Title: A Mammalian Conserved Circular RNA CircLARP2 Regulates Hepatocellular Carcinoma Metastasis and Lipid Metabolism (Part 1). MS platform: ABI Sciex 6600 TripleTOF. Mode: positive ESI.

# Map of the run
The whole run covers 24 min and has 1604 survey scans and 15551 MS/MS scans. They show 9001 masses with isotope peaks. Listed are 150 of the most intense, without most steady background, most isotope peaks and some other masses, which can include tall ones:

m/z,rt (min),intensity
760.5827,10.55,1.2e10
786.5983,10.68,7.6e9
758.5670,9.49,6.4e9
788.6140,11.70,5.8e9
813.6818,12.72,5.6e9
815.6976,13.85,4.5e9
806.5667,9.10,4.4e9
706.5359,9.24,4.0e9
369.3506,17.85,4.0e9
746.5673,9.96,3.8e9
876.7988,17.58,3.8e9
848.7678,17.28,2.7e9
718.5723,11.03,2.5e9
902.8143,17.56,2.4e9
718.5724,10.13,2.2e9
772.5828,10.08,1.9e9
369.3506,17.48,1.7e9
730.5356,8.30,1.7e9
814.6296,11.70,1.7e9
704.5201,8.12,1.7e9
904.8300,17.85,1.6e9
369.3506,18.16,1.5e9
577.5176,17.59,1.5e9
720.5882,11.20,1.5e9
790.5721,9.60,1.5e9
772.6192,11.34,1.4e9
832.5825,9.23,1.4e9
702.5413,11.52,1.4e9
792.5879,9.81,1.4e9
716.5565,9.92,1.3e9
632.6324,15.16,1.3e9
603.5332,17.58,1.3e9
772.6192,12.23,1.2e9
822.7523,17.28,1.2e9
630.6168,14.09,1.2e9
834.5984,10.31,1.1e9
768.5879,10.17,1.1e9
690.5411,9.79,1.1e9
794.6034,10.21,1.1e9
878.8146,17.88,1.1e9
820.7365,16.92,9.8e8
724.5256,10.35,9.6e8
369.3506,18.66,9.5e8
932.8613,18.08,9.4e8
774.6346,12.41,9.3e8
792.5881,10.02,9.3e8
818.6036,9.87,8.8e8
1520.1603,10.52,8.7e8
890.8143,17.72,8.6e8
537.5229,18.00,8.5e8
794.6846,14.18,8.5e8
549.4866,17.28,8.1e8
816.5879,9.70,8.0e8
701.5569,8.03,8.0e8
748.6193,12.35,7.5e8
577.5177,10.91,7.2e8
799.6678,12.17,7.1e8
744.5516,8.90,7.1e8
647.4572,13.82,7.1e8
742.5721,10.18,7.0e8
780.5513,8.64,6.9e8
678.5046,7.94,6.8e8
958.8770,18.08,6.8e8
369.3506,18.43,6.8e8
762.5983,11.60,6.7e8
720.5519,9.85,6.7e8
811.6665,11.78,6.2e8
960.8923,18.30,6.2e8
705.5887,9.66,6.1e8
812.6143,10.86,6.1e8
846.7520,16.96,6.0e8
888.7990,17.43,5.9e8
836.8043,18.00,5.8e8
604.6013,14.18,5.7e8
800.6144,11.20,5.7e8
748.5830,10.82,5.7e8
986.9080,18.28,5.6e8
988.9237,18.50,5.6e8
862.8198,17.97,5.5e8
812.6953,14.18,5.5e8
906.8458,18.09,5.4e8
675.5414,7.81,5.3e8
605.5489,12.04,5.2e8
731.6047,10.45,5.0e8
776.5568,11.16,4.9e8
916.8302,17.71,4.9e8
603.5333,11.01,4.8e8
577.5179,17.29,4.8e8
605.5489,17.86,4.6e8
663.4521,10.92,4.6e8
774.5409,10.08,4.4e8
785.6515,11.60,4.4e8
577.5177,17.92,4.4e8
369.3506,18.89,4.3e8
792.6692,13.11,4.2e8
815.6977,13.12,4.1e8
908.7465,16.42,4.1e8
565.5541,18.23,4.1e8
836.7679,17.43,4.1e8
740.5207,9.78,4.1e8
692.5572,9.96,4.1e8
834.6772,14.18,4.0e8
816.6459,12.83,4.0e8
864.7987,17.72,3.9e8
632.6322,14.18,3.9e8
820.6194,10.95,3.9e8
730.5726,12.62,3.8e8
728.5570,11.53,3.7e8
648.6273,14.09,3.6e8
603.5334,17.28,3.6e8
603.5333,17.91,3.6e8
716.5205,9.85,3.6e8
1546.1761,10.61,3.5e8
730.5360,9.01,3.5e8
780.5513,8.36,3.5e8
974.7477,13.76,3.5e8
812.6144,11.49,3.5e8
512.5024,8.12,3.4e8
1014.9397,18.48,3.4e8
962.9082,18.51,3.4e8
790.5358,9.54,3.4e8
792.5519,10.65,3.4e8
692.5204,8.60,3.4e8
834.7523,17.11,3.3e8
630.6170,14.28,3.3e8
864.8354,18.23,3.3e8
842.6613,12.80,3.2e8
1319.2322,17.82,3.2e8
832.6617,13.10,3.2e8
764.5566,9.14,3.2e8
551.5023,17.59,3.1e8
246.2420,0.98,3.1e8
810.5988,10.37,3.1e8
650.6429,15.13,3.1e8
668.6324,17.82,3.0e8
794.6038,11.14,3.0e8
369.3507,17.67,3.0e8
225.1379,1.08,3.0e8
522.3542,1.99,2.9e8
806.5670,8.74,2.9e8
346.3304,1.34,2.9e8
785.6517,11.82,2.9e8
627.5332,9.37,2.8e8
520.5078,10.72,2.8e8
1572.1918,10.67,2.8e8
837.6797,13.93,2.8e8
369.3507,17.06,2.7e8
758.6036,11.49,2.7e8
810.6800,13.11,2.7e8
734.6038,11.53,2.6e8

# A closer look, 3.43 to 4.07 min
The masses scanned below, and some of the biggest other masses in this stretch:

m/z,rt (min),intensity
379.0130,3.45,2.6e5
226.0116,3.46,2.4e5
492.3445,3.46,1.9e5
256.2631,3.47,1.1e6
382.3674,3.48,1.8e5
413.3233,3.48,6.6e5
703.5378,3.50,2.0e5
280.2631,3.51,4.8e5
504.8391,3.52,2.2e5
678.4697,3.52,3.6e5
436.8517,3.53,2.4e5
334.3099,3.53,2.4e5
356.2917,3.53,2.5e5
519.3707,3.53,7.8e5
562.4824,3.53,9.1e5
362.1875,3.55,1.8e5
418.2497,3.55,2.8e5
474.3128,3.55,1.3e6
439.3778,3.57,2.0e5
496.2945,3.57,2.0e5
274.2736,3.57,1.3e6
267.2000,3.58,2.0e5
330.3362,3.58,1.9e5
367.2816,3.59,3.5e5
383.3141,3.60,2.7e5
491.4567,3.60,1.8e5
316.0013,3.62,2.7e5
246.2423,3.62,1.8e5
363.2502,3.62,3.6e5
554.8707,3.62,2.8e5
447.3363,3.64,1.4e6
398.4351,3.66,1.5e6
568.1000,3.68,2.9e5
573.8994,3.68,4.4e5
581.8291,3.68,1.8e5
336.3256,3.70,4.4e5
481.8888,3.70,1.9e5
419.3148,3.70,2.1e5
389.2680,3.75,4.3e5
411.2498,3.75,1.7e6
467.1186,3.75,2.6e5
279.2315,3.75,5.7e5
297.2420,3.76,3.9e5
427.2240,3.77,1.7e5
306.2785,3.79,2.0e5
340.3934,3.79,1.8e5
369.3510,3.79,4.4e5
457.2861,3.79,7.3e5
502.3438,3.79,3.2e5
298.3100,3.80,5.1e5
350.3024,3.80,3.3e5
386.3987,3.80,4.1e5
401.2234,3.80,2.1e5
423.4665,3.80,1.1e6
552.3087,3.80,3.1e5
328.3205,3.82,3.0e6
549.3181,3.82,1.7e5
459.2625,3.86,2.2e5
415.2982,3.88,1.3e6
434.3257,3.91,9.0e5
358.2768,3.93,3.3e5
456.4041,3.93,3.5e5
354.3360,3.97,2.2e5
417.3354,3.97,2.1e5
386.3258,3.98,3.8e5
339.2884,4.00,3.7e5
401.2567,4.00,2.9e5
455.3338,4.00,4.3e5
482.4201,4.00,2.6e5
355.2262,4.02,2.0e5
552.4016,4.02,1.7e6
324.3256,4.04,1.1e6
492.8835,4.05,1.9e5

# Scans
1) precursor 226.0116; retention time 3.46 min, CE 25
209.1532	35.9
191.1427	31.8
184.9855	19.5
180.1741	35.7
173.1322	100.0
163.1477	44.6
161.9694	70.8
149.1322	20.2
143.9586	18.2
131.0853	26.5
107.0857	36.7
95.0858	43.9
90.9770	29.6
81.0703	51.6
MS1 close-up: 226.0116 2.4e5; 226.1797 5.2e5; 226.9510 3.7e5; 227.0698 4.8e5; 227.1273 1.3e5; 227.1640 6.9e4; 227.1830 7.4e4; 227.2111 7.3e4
No annotation. The spectrum may be mixed.

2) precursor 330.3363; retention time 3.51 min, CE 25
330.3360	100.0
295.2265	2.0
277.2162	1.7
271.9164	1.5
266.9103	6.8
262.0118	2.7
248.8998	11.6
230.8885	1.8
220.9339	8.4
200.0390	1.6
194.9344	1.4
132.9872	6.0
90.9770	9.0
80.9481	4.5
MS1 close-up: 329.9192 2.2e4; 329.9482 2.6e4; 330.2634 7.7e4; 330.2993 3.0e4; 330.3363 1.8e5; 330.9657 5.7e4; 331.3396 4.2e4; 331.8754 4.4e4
Tentative composition C20H44NO2+. This spectrum alone may not be enough to confirm it.

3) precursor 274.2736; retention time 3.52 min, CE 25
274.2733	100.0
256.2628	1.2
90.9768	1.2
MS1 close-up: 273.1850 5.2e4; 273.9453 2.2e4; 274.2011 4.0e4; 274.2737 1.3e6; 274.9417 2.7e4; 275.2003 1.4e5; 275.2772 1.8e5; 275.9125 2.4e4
Ion formula C16H36NO2+; adduct and structure open. A better scan would help confirm this.
Assigned peaks: 274.2733 C16H36NO2+ precursor; 256.2628 C16H34NO+ loss of H2O

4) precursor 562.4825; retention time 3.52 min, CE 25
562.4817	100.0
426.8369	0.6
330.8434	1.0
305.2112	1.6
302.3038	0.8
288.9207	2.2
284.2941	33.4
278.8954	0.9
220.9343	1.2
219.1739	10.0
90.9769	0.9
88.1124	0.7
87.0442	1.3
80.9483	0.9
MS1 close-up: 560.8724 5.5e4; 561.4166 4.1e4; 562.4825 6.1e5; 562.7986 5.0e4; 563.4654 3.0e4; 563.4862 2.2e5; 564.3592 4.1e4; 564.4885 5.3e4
Tentative formulas, best first: C35H64NO4+, score 0.82. If C35H64NO4+: peaks explained: 305.2112 C19H29O3+, 284.2941 C18H38NO+, 219.1739 C15H23O+.

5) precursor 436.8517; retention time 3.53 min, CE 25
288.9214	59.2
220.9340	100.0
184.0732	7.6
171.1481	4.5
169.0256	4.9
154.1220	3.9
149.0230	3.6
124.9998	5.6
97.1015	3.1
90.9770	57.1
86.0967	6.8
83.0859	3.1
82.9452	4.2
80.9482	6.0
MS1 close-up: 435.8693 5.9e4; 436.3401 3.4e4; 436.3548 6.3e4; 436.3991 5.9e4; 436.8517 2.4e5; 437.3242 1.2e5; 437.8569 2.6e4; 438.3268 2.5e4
Likely inorganic or metal-containing ion.

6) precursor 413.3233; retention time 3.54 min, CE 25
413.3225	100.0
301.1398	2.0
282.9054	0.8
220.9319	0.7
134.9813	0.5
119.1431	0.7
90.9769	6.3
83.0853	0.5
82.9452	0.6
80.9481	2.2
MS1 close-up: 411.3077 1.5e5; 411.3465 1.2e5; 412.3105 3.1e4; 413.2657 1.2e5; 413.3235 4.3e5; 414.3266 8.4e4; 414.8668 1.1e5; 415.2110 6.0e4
Ion formula C22H46NaO5+; adduct and structure open. This ion alone may not settle the call.

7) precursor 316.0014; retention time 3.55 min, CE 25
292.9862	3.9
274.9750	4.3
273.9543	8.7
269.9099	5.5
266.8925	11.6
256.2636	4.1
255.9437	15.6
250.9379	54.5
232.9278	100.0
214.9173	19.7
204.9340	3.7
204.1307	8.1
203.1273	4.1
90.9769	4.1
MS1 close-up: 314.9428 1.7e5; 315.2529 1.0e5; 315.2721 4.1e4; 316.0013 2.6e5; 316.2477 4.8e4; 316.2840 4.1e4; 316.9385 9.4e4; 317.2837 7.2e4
Likely inorganic or metal-containing ion.

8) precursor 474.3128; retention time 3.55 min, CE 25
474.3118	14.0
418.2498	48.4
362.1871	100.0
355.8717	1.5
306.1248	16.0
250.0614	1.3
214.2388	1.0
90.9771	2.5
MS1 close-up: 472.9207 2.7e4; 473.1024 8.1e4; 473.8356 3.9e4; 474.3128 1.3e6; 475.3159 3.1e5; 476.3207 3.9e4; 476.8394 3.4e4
Tentative composition C28H45NO3P+. Class: Benzene and substituted derivatives.
Assigned peaks: 474.3118 C28H45NO3P+ precursor; 418.2498 C24H37NO3P+ loss of C4H8; 362.1871 C20H29NO3P+; 306.1248 C16H21NO3P+
Structure candidates for C28H44NO3P [M+H]+, most likely first: CC(C)(C)c1ccc(OP(N)(=O)Oc2ccc(C(C)(C)C)cc2C(C)(C)C)c(C(C)(C)C)c1 (in silico) 0.18; not listed 0.82

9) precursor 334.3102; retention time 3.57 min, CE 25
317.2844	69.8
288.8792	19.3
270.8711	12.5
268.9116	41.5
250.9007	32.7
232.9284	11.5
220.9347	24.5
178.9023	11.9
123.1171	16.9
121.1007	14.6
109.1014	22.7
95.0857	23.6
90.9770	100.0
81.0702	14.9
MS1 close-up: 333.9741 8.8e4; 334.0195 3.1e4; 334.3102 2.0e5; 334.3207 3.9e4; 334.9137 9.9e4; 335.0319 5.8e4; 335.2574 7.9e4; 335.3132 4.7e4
Precursor loses NH3 to 317.2844. Fragments with one fitting formula: 123.1171 C9H15+, 121.1007 C9H13+, 109.1014 C8H13+, 95.0857 C7H11+, 81.0702 C6H9+. The spectrum may be mixed.

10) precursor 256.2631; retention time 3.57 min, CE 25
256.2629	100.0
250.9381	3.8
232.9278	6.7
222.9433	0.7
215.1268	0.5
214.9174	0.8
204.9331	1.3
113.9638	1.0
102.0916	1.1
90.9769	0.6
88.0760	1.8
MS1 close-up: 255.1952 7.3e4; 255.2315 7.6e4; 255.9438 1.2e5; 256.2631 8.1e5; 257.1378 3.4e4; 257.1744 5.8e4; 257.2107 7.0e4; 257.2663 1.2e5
Ion formula C16H34NO+; adduct and structure open. A better scan would help confirm this.

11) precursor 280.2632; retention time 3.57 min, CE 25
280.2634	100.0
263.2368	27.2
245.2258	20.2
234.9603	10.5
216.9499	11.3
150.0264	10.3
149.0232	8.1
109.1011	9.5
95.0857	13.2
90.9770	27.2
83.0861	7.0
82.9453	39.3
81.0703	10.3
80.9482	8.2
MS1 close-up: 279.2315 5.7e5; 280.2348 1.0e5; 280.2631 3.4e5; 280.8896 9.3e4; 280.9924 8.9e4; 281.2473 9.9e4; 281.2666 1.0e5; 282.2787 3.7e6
Ion formula C18H34NO+; adduct and structure open. A better scan would help confirm this.
Assigned peaks: 280.2634 C18H34NO+ precursor; 263.2368 C18H31O+ loss of NH3; 245.2258 C18H29+ loss of H2O + NH3; 109.1011 C8H13+; 95.0857 C7H11+; 83.0861 C6H11+; 81.0703 C6H9+

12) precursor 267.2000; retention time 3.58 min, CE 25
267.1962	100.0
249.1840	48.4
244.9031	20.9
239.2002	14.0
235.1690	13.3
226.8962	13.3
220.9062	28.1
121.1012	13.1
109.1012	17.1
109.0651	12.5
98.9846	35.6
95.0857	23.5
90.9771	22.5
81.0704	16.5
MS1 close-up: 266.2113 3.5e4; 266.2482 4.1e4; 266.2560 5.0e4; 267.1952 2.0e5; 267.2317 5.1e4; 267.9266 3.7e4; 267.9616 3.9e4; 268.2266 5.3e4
Unassigned.

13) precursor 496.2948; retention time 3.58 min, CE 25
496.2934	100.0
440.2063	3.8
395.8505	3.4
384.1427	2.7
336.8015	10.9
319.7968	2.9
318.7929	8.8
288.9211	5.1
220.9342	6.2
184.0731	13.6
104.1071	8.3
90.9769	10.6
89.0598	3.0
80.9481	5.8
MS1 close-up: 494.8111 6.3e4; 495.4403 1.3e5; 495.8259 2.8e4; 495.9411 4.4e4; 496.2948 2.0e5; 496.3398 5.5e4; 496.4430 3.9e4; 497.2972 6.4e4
Tentative composition C28H44NNaO3P+. This ion alone may not settle the call.

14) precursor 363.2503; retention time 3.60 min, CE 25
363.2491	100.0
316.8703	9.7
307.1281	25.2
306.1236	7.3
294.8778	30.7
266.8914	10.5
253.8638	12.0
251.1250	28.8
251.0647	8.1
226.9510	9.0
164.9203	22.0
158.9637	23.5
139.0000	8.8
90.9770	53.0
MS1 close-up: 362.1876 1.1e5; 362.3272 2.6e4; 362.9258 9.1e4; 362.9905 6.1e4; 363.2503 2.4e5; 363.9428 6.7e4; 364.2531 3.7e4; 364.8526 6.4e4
Tentative composition C20H36NaO4+. Much of the strong signal is not assigned to this ion.

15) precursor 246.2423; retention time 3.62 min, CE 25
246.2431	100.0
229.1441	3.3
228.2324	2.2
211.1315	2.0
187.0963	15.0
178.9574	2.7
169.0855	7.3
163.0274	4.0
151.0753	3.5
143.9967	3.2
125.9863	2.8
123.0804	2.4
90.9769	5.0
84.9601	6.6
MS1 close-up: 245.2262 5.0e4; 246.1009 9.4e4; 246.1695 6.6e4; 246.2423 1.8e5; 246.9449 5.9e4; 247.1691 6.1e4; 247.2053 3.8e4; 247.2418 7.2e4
Tentative composition C14H32NO2+. This spectrum alone may not be enough to confirm it. The spectrum may be mixed.

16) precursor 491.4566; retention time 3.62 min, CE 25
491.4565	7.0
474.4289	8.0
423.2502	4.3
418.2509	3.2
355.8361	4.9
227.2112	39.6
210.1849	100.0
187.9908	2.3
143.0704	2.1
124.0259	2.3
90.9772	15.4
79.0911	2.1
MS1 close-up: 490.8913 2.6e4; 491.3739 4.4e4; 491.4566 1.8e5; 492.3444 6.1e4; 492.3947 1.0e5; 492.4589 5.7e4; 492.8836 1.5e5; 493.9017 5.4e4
C31H59N2O2+; most likely C31H58N2O2 as [M+H]+. No structure assigned.
Assigned peaks: 491.4565 C31H59N2O2+ precursor; 227.2112 C13H27N2O+; 210.1849 C13H24NO+

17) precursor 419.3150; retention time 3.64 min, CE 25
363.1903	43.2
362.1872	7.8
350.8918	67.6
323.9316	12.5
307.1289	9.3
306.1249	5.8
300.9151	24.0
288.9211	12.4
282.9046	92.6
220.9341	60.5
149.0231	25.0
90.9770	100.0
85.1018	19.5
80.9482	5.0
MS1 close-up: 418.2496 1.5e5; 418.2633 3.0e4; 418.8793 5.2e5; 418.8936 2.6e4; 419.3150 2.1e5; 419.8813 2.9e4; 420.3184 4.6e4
Ion formula C26H43O4+; adduct and structure open. Much of the strong signal is not assigned to this ion. The spectrum may be mixed.

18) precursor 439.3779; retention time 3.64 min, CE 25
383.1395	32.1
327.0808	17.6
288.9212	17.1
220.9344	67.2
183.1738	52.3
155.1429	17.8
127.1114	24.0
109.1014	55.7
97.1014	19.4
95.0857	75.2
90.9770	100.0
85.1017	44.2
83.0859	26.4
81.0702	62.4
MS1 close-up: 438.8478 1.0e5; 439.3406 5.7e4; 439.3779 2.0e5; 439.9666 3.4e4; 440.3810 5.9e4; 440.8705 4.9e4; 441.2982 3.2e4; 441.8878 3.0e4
Fragments with one fitting formula: 155.1429 C10H19O+, 127.1114 C8H15O+, 109.1014 C8H13+, 97.1014 C7H13+, 95.0857 C7H11+, 85.1017 C6H13+, 83.0859 C6H11+, 81.0702 C6H9+.

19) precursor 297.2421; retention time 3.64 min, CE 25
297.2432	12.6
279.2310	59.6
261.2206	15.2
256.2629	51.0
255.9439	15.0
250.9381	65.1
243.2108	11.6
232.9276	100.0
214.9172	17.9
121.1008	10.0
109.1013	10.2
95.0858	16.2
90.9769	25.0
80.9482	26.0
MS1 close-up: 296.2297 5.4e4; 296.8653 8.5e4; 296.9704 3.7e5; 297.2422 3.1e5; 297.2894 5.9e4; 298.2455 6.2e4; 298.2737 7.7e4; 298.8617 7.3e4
Tentative composition C18H33O3+. This spectrum alone may not be enough to confirm it. Much of the strong signal is not assigned to this ion. The spectrum may be mixed.

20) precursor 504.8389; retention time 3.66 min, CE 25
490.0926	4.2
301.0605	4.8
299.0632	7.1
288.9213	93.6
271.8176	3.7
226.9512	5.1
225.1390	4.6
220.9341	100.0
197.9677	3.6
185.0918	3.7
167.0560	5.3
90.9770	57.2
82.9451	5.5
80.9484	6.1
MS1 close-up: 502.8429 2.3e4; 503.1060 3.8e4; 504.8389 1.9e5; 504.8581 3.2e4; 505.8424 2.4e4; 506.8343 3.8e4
Likely inorganic or metal-containing ion.

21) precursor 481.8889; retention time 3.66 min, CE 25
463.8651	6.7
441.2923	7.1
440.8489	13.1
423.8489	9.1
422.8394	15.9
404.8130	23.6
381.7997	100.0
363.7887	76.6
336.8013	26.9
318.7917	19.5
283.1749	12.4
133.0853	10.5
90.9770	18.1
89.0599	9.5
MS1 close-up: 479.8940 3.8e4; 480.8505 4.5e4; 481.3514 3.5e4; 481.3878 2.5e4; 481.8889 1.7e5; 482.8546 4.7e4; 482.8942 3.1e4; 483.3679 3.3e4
Likely inorganic or metal-containing ion.

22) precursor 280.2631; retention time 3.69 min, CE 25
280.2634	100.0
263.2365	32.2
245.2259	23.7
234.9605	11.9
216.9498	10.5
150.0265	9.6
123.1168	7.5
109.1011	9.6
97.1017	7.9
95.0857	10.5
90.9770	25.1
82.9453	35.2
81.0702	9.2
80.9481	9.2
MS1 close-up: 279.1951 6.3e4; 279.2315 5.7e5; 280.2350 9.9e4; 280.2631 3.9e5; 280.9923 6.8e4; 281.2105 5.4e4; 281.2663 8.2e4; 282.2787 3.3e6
Ion formula C18H34NO+; adduct and structure open. A better scan would help confirm this.
Assigned peaks: 280.2634 C18H34NO+ precursor; 263.2365 C18H31O+ loss of NH3; 245.2259 C18H29+ loss of H2O + NH3; 123.1168 C9H15+; 109.1011 C8H13+; 97.1017 C7H13+; 95.0857 C7H11+; 81.0702 C6H9+

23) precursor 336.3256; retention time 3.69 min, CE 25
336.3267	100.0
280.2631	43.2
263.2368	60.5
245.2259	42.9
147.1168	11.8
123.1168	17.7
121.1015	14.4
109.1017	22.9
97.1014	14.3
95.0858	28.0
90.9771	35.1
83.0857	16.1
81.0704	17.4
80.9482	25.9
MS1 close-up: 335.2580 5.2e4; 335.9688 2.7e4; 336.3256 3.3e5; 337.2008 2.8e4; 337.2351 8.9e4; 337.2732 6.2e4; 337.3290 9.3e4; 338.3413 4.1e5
Tentative composition C22H42NO+.
Assigned peaks: 336.3267 C22H42NO+ precursor; 280.2631 C18H34NO+ loss of C4H8; 263.2368 C18H31O+ loss of C4H11N; 147.1168 C11H15+; 123.1168 C9H15+; 121.1015 C9H13+; 109.1017 C8H13+; 97.1014 C7H13+; 95.0858 C7H11+; 83.0857 C6H11+; 81.0704 C6H9+

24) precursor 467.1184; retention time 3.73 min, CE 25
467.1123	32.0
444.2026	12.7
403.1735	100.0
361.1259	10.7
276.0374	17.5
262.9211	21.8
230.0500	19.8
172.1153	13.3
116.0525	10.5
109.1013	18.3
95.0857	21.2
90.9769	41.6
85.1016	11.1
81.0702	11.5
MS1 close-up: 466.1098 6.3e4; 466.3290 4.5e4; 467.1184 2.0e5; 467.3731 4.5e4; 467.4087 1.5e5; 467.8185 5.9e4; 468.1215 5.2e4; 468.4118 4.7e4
Fragments with one fitting formula: 109.1013 C8H13+, 95.0857 C7H11+, 85.1016 C6H13+, 81.0702 C6H9+. The spectrum may be mixed.

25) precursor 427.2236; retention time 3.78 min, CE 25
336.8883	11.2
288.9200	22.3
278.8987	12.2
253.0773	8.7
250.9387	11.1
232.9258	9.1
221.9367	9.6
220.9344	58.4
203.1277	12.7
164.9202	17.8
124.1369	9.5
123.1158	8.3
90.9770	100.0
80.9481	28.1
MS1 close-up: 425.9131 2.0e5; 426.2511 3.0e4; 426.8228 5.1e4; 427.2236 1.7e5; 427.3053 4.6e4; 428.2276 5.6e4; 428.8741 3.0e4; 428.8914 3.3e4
Ion formula C24H36KO4+; adduct and structure open. This ion alone may not settle the call. Much of the strong signal is not assigned to this ion.

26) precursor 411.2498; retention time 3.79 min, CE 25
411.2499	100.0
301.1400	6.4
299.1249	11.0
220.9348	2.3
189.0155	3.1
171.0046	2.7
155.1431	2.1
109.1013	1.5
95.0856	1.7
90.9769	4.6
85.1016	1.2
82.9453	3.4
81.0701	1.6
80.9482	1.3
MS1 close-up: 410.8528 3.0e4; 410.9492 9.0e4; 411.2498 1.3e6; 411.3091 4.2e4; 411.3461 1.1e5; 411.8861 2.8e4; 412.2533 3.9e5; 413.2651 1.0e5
Comes out with scan 25, and the two masses fit one molecule, C24H36O4, as [M+K]+ there and [M+Na]+ here. That would make the ion C24H36NaO4+.
Assigned peaks: 411.2499 C24H36NaO4+ precursor; 299.1249 C16H20NaO4+; 189.0155 C8H6NaO4+; 155.1431 C10H19O+; 109.1013 C8H13+; 95.0856 C7H11+; 85.1016 C6H13+; 81.0701 C6H9+
Structure candidates for C24H36O4 [M+Na]+, most likely first: 2-O-(2-cyclohexylethyl) 1-O-octyl benzene-1,2-dicarboxylate, CCCCCCCCOC(=O)c1ccccc1C(=O)OCCC1CCCCC1 0.41; CCCCC(CC)COC(=O)c1ccccc1C(=O)OCCC1CCCCC1 0.04; not listed 0.55

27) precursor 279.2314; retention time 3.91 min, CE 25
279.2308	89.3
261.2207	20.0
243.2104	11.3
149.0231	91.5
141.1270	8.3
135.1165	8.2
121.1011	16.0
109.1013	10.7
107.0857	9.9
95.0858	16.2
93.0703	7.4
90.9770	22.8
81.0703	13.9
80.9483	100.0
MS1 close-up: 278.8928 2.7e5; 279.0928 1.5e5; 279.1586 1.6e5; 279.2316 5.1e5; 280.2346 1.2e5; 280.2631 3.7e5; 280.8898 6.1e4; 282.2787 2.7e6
Ion formula C18H31O2+; adduct and structure open. The spectrum may be mixed.

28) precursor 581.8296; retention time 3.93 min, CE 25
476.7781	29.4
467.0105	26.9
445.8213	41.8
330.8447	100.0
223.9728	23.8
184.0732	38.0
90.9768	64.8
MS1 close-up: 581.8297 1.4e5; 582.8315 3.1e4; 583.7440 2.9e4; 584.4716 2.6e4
Likely inorganic or metal-containing ion.

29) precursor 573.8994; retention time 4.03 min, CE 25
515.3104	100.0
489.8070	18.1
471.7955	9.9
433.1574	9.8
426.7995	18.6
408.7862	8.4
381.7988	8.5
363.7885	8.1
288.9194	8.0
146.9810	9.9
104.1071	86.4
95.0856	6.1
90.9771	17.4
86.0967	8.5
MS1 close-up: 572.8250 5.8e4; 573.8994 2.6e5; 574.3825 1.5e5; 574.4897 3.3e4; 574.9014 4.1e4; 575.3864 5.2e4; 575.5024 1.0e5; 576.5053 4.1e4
Likely inorganic or metal-containing ion. A better scan would help confirm this.

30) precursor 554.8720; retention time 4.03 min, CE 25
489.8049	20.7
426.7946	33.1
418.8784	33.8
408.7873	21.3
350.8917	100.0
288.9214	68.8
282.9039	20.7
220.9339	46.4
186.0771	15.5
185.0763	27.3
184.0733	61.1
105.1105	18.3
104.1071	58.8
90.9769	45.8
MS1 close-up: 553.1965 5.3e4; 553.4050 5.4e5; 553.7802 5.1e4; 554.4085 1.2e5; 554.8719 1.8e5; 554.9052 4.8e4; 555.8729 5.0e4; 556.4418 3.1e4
Likely inorganic or metal-containing ion.

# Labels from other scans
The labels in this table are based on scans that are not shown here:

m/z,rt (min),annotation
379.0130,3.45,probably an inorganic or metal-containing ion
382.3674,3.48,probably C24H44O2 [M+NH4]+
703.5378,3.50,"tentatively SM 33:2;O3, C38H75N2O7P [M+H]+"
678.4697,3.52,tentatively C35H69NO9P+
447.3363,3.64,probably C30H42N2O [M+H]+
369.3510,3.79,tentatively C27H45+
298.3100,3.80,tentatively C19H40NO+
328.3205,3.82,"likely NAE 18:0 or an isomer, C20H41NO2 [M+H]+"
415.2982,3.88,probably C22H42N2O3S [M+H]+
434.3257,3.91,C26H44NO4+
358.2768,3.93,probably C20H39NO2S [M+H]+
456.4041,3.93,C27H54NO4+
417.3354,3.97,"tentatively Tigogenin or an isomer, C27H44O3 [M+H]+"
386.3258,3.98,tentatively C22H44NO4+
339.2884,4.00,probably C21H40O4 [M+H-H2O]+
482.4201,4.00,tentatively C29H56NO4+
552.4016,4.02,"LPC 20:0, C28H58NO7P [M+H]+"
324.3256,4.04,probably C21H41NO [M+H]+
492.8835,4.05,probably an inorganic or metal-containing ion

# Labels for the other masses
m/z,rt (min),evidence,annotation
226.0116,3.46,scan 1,unknown
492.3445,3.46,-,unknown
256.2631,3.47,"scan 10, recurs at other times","probably C16H34NO+ (perhaps background, or a peak's tail)"
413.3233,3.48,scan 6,probably C22H46NaO5+
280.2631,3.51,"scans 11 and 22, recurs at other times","probably C18H34NO+ (perhaps background, or a peak's tail)"
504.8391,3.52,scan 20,probably an inorganic or metal-containing ion
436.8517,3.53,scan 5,probably an inorganic or metal-containing ion
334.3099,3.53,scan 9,unknown
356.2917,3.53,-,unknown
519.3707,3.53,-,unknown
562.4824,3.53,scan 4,unknown
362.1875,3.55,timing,probably an in-source fragment of the molecule that gives 474.3128 (tentatively C28H45NO3P+)
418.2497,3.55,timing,probably an in-source fragment of the molecule that gives 474.3128 (tentatively C28H45NO3P+)
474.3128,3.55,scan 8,tentatively C28H45NO3P+
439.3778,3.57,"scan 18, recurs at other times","unknown (perhaps background, or a peak's tail)"
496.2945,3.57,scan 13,tentatively C28H44NNaO3P+
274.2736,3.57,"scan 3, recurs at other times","probably C16H36NO2+ (perhaps background, or a peak's tail)"
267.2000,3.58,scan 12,unknown
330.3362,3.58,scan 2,tentatively C20H44NO2+
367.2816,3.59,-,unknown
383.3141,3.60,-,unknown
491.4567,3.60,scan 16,probably C31H58N2O2 [M+H]+
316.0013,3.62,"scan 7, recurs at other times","probably an inorganic or metal-containing ion (perhaps background, or a peak's tail)"
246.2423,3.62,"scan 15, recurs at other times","tentatively C14H32NO2+ (the spectrum may be mixed) (perhaps background, or a peak's tail)"
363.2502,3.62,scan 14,tentatively C20H36NaO4+ (the spectrum may be mixed)
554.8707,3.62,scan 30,probably an inorganic or metal-containing ion
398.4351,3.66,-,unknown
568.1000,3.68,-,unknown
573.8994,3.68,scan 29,probably an inorganic or metal-containing ion
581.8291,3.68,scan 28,probably an inorganic or metal-containing ion
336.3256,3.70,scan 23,tentatively C22H42NO+
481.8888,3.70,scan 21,probably an inorganic or metal-containing ion
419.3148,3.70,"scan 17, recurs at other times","probably C26H43O4+ (the spectrum may be mixed) (perhaps background, or a peak's tail)"
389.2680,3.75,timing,probably [M+H]+ of the molecule that gives 411.2498 (C24H36O4)
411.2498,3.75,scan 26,probably C24H36O4 [M+Na]+
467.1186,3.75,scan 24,unknown
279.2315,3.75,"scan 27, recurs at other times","probably C18H31O2+ (the spectrum may be mixed) (perhaps background, or a peak's tail)"
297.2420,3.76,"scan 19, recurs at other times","tentatively C18H33O3+ (the spectrum may be mixed) (perhaps background, or a peak's tail)"
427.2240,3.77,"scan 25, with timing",probably [M+K]+ of the molecule that gives 411.2498 (C24H36O4)
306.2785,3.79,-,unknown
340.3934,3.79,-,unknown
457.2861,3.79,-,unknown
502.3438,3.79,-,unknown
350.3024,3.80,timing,probably [M+Na]+ of the molecule that gives 328.3205 (likely NAE 18:0 or an isomer)
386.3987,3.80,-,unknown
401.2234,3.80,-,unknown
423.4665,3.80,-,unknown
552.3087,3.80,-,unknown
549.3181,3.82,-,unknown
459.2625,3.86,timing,probably [M+2Na-H]+ of the molecule that gives 415.2982 (C22H42N2O3S)
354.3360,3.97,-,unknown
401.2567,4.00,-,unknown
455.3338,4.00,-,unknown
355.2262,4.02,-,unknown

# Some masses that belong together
- At 3.75 min, 3 masses probably come from one molecule, C24H36O4: 411.2498 [M+Na]+, 389.2680 [M+H]+ and 427.2240 [M+K]+.
- At 3.82 min, 2 masses probably come from one molecule, likely NAE 18:0 or an isomer (C20H41NO2): 328.3205 [M+H]+ and 350.3024 [M+Na]+.
- At 3.88 min, 2 masses probably come from one molecule, C22H42N2O3S: 415.2982 [M+H]+ and 459.2625 [M+2Na-H]+.